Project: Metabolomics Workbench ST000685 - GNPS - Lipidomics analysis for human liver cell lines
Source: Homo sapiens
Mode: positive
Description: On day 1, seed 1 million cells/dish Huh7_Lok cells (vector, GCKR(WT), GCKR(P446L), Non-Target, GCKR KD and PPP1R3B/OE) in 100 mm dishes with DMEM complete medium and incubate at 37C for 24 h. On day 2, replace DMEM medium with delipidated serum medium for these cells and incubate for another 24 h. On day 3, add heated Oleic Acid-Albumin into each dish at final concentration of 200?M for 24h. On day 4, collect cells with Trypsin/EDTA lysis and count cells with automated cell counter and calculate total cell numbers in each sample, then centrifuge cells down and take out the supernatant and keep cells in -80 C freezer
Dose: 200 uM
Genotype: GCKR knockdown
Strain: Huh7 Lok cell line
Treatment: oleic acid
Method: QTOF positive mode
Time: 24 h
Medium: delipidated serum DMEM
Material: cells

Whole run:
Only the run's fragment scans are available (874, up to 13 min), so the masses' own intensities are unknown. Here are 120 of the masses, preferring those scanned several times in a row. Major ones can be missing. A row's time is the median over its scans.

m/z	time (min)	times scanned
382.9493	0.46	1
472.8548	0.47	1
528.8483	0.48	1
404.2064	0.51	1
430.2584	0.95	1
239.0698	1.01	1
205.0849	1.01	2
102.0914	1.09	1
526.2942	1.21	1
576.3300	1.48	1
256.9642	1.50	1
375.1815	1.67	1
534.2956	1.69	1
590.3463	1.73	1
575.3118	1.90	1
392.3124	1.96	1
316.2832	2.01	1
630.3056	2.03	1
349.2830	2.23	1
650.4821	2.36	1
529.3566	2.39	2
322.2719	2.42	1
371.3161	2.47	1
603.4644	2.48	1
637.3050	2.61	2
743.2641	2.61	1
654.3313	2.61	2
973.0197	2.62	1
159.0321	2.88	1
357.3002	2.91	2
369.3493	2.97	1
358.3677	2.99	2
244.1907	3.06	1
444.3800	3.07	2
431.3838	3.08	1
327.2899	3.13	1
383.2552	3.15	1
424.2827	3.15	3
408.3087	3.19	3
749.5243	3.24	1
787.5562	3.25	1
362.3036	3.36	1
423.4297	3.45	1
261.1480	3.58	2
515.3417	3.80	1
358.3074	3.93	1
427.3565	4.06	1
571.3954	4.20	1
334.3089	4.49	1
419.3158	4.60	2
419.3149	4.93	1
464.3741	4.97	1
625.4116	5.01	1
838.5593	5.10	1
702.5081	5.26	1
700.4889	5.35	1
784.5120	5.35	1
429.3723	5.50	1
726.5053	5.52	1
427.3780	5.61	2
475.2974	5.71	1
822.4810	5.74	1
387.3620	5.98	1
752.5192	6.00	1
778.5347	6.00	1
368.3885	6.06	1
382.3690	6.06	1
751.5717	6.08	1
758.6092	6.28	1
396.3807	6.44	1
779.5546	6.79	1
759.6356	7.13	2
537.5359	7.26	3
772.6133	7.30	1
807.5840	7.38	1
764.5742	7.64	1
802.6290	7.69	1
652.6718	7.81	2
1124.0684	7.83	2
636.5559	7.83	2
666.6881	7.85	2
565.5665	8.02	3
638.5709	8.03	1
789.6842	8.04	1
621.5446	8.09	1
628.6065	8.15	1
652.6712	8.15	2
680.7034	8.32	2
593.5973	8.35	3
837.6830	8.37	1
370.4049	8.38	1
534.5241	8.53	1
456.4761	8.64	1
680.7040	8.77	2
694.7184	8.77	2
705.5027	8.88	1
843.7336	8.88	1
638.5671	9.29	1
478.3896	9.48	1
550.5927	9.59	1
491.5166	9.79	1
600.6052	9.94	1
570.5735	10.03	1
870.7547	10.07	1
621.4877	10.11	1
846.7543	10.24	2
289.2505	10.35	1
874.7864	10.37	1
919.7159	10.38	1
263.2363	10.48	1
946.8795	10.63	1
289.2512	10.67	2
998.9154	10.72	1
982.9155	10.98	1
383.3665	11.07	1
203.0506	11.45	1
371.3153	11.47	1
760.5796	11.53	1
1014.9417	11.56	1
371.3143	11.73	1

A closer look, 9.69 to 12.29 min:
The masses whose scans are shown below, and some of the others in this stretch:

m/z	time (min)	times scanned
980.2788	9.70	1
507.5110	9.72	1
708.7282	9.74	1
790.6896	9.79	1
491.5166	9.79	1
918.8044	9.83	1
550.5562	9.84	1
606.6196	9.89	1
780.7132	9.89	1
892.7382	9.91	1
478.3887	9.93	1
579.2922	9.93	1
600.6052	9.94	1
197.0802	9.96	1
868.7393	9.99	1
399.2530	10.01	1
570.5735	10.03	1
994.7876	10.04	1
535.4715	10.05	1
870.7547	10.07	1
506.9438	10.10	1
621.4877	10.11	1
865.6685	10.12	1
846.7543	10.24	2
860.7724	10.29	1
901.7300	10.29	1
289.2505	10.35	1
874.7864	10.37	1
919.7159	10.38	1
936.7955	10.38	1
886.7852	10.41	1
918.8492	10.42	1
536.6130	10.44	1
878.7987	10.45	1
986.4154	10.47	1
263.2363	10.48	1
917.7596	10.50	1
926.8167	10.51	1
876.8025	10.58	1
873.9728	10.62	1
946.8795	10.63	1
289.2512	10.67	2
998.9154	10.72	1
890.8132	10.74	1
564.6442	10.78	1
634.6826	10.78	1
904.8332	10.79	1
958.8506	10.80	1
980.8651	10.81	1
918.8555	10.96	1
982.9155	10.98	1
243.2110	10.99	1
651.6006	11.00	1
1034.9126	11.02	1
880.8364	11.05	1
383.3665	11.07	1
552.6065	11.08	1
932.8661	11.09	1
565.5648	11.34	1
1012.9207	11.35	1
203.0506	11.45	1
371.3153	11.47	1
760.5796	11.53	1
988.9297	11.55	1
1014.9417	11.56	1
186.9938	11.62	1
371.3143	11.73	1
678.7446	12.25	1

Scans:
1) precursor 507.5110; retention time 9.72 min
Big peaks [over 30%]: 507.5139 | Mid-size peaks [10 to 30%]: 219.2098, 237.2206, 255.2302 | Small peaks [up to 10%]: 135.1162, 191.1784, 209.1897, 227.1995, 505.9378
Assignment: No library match. Candidate ion formulas, none certain: C34H67O2+, score 0.58. Under C34H67O2+: assigned ions: 255.2302 C16H31O2+, 237.2206 C16H29O+, 227.1995 C14H27O2+, 219.2098 C16H27+, 209.1897 C14H25O+, 191.1784 C14H23+, 135.1162 C10H15+.

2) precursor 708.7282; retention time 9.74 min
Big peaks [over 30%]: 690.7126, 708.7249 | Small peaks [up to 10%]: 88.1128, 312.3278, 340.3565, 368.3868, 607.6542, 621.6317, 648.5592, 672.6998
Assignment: Tentatively the lipid Cer 46:0;O2 (C46H93NO3, [M+H]+).
Peak assignments:
  m/z 708.7249 C46H94NO3+ precursor
  m/z 690.7126 C46H92NO2+ (loss of H2O)
  m/z 672.6998 C46H90NO+ (loss of 2 H2O)
  m/z 340.3565 C22H46NO+
  m/z 312.3278 C20H42NO+
  m/z 88.1128 C5H14N+

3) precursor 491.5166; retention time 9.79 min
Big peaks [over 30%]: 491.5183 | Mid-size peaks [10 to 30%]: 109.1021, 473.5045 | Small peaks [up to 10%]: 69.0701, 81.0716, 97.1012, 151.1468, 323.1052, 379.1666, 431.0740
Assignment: Best ion formula, uncertain: C34H67O+. This scan alone may not settle the call.
Peak assignments:
  m/z 491.5183 C34H67O+ precursor
  m/z 473.5045 C34H65+ (loss of H2O)
  m/z 151.1468 C11H19+
  m/z 109.1021 C8H13+
  m/z 97.1012 C7H13+
  m/z 69.0701 C5H9+

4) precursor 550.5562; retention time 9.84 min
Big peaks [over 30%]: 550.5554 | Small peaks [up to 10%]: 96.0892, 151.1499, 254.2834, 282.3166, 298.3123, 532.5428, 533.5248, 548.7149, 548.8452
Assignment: Composition C36H72NO2+; not identified further.
Chance of each structure:
  1-O-(9Z)-octadecenyl (9Z)-octadecenoate, CCCCCCCCC=CCCCCCCCCOC(=O)CCCCCCCC=CCCCCCCCC as [M+NH4]+ (0.09)
  N-(18-hydroxyoctadecyl)octadec-9-enamide, CCCCCCCCC=CCCCCCCCC(=O)NCCCCCCCCCCCCCCCCCCO as [M+H]+ (0.06)
  18-hydroxy-N-octadecyloctadec-9-enamide, CCCCCCCCCCCCCCCCCCNC(=O)CCCCCCCC=CCCCCCCCCO as [M+H]+ (0.05)
  none of these (0.80)
Peak assignments:
  m/z 550.5554 C36H72NO2+ precursor
  m/z 533.5248 C36H69O2+ (loss of NH3)
  m/z 532.5428 C36H70NO+ (loss of H2O)
  m/z 282.3166 C19H40N+
  m/z 254.2834 C17H36N+

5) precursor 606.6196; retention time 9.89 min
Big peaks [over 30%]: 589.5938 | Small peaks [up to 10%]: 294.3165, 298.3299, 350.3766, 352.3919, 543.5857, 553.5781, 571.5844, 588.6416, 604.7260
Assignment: Composition C40H80NO2+; not identified further.
Peak assignments:
  m/z 589.5938 C40H77O2+ (loss of NH3)
  m/z 571.5844 C40H75O+ (loss of H2O + NH3)
  m/z 543.5857 C39H75+ (loss of CH5NO2)
  m/z 352.3919 C24H50N+

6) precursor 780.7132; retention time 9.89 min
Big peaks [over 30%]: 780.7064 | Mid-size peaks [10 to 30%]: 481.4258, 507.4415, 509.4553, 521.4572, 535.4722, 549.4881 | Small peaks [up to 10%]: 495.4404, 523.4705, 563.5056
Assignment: C48H94NO6+; most likely C48H90O6 as [M+NH4]+. No structure assigned.
Peak assignments:
  m/z 780.7064 C48H94NO6+ precursor
  m/z 563.5056 C36H67O4+
  m/z 549.4881 C35H65O4+
  m/z 535.4722 C34H63O4+
  m/z 523.4705 C33H63O4+
  m/z 521.4572 C33H61O4+
  m/z 509.4553 C32H61O4+
  m/z 507.4415 C32H59O4+
  m/z 495.4404 C31H59O4+
  m/z 481.4258 C30H57O4+

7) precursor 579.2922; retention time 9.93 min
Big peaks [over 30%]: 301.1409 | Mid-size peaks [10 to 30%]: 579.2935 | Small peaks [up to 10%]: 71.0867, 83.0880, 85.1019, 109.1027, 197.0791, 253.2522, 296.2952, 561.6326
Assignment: Composition C32H44NaO8+; not identified further.
Peak assignments:
  m/z 579.2935 C32H44NaO8+ precursor
  m/z 253.2522 C17H33O+

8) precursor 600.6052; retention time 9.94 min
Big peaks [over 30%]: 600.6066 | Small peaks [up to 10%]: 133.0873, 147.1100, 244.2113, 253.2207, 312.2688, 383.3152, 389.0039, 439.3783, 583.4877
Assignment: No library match. No formula scored well.

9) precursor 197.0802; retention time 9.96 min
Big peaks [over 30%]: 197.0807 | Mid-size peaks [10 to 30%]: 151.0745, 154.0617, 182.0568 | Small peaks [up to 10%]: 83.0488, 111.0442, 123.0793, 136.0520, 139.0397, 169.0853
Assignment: Composition C10H13O4+; not identified further.
Peak assignments:
  m/z 197.0807 C10H13O4+ precursor
  m/z 182.0568 C9H10O4+•
  m/z 169.0853 C9H13O3+ (loss of CO)
  m/z 154.0617 C8H10O3+•
  m/z 151.0745 C9H11O2+ (loss of CH2O2)
  m/z 139.0397 C7H7O3+ (loss of C3H6O)
  m/z 136.0520 C8H8O2+•
  m/z 123.0793 C8H11O+ (loss of C2H2O3)
  m/z 111.0442 C6H7O2+ (loss of C4H6O2)
  m/z 83.0488 C5H7O+

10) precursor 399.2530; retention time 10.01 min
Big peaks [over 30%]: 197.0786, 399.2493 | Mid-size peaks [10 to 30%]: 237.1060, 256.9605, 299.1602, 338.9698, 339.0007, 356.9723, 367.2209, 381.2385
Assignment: Composition C25H35O4+; not identified further. This scan alone may not settle the call.

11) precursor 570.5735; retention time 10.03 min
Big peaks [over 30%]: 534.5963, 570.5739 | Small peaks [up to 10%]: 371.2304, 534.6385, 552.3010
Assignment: Best ion formula, uncertain: C37H77ClN+.
Peak assignments:
  m/z 570.5739 C37H77ClN+ precursor
  m/z 534.5963 C37H76N+ (loss of HCl)

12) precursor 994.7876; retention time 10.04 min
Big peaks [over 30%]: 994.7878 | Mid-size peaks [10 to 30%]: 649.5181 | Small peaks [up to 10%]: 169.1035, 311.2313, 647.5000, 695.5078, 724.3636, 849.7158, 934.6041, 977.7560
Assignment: Best ion formula, uncertain: C63H105NNaO6+. Another ion of the same compound would help confirm this.
Peak assignments:
  m/z 994.7878 C63H105NNaO6+ precursor
  m/z 977.7560 C63H102NaO6+ (loss of NH3)

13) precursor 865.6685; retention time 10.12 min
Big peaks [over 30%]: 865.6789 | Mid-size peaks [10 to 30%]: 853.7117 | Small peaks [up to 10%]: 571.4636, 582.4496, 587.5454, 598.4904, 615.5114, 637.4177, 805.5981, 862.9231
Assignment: Best ion formula, uncertain: C53H94KO6+. Another ion of the same compound would help confirm this.

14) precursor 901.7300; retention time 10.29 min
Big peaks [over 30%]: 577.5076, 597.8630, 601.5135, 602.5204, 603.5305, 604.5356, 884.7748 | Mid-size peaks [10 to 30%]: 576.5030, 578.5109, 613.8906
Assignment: Best ion formula, uncertain: C57H98NaO6+.
Peak assignments:
  m/z 601.5135 C37H70NaO4+

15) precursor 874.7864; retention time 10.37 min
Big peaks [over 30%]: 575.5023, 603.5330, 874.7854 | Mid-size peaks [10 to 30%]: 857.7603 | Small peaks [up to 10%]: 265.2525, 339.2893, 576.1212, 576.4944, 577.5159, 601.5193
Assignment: triacylglycerol; TG 52:3; C55H100O6; [M+NH4]+.
Peak assignments:
  m/z 874.7854 C55H104NO6+ precursor
  m/z 857.7603 C55H101O6+ (loss of NH3)
  m/z 603.5330 C39H71O4+
  m/z 601.5193 C39H69O4+
  m/z 577.5159 C37H69O4+
  m/z 576.4944 C36H66NO4+
  m/z 575.5023 C37H67O4+
  m/z 339.2893 C21H39O3+
  m/z 265.2525 C18H33O+

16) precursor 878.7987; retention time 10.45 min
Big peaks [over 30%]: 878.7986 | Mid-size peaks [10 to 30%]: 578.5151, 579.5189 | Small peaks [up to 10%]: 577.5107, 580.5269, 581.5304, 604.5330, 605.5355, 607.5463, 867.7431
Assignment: Level 4: C58H104NO4+.
Peak assignments:
  m/z 878.7986 C58H104NO4+ precursor
  m/z 607.5463 C42H71O2+
  m/z 605.5355 C38H71NO4+•
  m/z 604.5330 C38H70NO4+
  m/z 581.5304 C40H69O2+
  m/z 580.5269 C36H70NO4+
  m/z 578.5151 C36H68NO4+

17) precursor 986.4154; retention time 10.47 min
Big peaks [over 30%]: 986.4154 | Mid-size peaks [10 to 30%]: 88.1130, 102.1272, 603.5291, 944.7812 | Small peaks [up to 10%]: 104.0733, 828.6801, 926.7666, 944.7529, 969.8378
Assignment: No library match. No formula scored well. By mass alone: 102.1272 C6H16N+, 88.1130 C5H14N+.

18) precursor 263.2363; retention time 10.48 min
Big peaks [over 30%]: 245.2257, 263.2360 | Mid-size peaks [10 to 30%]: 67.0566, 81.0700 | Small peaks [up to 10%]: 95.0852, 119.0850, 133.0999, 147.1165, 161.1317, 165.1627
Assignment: Composition C18H31O+; not identified further.
Peak assignments:
  m/z 263.2360 C18H31O+ precursor
  m/z 245.2257 C18H29+ (loss of H2O)
  m/z 165.1627 C12H21+ (loss of C6H10O)
  m/z 161.1317 C12H17+
  m/z 147.1165 C11H15+
  m/z 133.0999 C10H13+
  m/z 119.0850 C9H11+
  m/z 95.0852 C7H11+
  m/z 81.0700 C6H9+

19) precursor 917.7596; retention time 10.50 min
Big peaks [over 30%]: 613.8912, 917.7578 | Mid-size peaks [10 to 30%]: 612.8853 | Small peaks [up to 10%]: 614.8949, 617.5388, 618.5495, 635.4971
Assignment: Composition C58H102NaO6+; not identified further. Another ion of the same compound would help confirm this.

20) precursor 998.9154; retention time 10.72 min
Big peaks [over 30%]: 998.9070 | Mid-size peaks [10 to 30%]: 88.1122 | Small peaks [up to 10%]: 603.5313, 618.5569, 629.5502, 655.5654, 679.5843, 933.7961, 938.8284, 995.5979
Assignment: Best ion formula, uncertain: C64H120NO6+. This scan alone may not settle the call.
Peak assignments:
  m/z 998.9070 C64H120NO6+ precursor
  m/z 655.5654 C43H75O4+
  m/z 629.5502 C41H73O4+
  m/z 603.5313 C39H71O4+

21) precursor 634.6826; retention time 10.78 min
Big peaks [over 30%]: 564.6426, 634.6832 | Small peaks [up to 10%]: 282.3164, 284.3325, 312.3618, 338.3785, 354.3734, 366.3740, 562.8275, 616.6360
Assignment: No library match. Candidate ion formulas, none certain: C43H88NO+, score 0.30.

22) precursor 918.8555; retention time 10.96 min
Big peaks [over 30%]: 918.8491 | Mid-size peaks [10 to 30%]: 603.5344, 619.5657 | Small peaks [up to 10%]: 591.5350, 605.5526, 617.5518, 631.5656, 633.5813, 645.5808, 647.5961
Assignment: Best ion formula, uncertain: C58H112NO6+.
Peak assignments:
  m/z 918.8491 C58H112NO6+ precursor
  m/z 647.5961 C42H79O4+
  m/z 645.5808 C42H77O4+
  m/z 633.5813 C41H77O4+
  m/z 631.5656 C41H75O4+
  m/z 619.5657 C40H75O4+
  m/z 617.5518 C40H73O4+
  m/z 605.5526 C39H73O4+
  m/z 603.5344 C39H71O4+
  m/z 591.5350 C38H71O4+

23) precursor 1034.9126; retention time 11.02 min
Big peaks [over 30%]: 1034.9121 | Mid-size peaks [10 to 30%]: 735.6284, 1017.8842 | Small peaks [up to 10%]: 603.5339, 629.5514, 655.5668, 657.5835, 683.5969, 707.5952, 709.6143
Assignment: C67H120NO6+; most likely C67H116O6 as [M+NH4]+. No structure assigned. Likely class: Glycerolipids.
Peak assignments:
  m/z 1034.9121 C67H120NO6+ precursor
  m/z 1017.8842 C67H117O6+ (loss of NH3)
  m/z 735.6284 C49H83O4+
  m/z 709.6143 C47H81O4+
  m/z 707.5952 C47H79O4+
  m/z 683.5969 C45H79O4+
  m/z 655.5668 C43H75O4+
  m/z 629.5514 C41H73O4+
  m/z 603.5339 C39H71O4+

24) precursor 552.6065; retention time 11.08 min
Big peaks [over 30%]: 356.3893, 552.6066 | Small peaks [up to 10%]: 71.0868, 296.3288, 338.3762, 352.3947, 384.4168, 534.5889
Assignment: Composition C37H78NO+; not identified further.
Peak assignments:
  m/z 552.6066 C37H78NO+ precursor
  m/z 356.3893 C23H50NO+

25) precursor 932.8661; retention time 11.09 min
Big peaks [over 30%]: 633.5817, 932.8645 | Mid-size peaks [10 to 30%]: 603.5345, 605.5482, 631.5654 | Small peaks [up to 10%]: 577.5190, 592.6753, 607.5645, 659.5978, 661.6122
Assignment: Composition C59H114NO6+; not identified further.
Peak assignments:
  m/z 932.8645 C59H114NO6+ precursor
  m/z 661.6122 C43H81O4+
  m/z 659.5978 C43H79O4+
  m/z 633.5817 C41H77O4+
  m/z 631.5654 C41H75O4+
  m/z 607.5645 C39H75O4+
  m/z 605.5482 C39H73O4+
  m/z 603.5345 C39H71O4+
  m/z 592.6753 C41H86N+
  m/z 577.5190 C37H69O4+

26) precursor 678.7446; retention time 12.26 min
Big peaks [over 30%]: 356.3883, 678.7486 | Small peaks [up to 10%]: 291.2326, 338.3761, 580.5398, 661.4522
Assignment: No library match. Candidate ion formulas, none certain: C46H96NO+, score 0.12.

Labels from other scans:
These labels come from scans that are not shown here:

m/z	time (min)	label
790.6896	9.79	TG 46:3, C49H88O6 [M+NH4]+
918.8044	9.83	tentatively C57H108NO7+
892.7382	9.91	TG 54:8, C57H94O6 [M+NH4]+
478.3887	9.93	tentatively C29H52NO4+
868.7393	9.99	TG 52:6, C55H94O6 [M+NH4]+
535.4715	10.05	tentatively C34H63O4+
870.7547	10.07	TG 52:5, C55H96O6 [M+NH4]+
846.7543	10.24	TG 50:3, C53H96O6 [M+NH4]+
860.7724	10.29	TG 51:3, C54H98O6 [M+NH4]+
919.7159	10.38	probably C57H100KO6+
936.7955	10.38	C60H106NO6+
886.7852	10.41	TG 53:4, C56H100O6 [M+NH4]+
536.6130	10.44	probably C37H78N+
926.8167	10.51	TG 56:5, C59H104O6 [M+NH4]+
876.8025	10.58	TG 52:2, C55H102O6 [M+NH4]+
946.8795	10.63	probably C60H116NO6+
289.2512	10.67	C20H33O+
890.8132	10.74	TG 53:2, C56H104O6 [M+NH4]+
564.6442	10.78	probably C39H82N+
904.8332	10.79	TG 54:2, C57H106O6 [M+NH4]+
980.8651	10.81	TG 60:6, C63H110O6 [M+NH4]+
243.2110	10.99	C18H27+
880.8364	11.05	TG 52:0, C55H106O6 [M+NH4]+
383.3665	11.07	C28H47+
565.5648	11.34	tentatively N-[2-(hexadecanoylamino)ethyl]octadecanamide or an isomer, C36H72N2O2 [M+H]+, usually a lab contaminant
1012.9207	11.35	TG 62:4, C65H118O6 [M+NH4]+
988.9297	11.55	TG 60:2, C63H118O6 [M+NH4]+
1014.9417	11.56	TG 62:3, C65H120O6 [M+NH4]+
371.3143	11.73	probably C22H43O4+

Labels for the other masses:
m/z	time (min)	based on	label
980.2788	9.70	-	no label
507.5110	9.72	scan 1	no label
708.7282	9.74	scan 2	tentatively Cer 46:0;O2, C46H93NO3 [M+H]+
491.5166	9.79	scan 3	tentatively C34H67O+
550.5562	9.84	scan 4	C36H72NO2+
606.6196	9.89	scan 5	C40H80NO2+
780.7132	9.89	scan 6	probably C48H90O6 [M+NH4]+
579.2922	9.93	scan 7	C32H44NaO8+
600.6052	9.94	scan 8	no label
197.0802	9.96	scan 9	C10H13O4+
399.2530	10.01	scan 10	probably C25H35O4+
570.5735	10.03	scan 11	tentatively C37H77ClN+
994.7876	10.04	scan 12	tentatively C63H105NNaO6+
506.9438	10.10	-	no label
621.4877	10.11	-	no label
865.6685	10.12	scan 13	tentatively C53H94KO6+
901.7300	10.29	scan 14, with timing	tentatively C57H98NaO6+, though it may just be [M+2Na-H]+ of the molecule that gives 874.7864 (TG 52:3)
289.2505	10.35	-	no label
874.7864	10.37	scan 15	TG 52:3, C55H100O6 [M+NH4]+
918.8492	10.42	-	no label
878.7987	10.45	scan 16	C58H104NO4+
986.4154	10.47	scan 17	no label
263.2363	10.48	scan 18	C18H31O+
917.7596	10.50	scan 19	probably C58H102NaO6+
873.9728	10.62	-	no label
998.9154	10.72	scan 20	tentatively C64H120NO6+
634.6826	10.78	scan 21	no label
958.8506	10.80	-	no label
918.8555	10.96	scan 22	tentatively C58H112NO6+
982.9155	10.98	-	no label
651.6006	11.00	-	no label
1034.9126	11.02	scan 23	probably C67H116O6 [M+NH4]+
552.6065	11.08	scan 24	C37H78NO+
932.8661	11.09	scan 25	C59H114NO6+
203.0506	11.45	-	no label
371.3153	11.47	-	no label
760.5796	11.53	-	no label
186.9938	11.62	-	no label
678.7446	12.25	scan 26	no label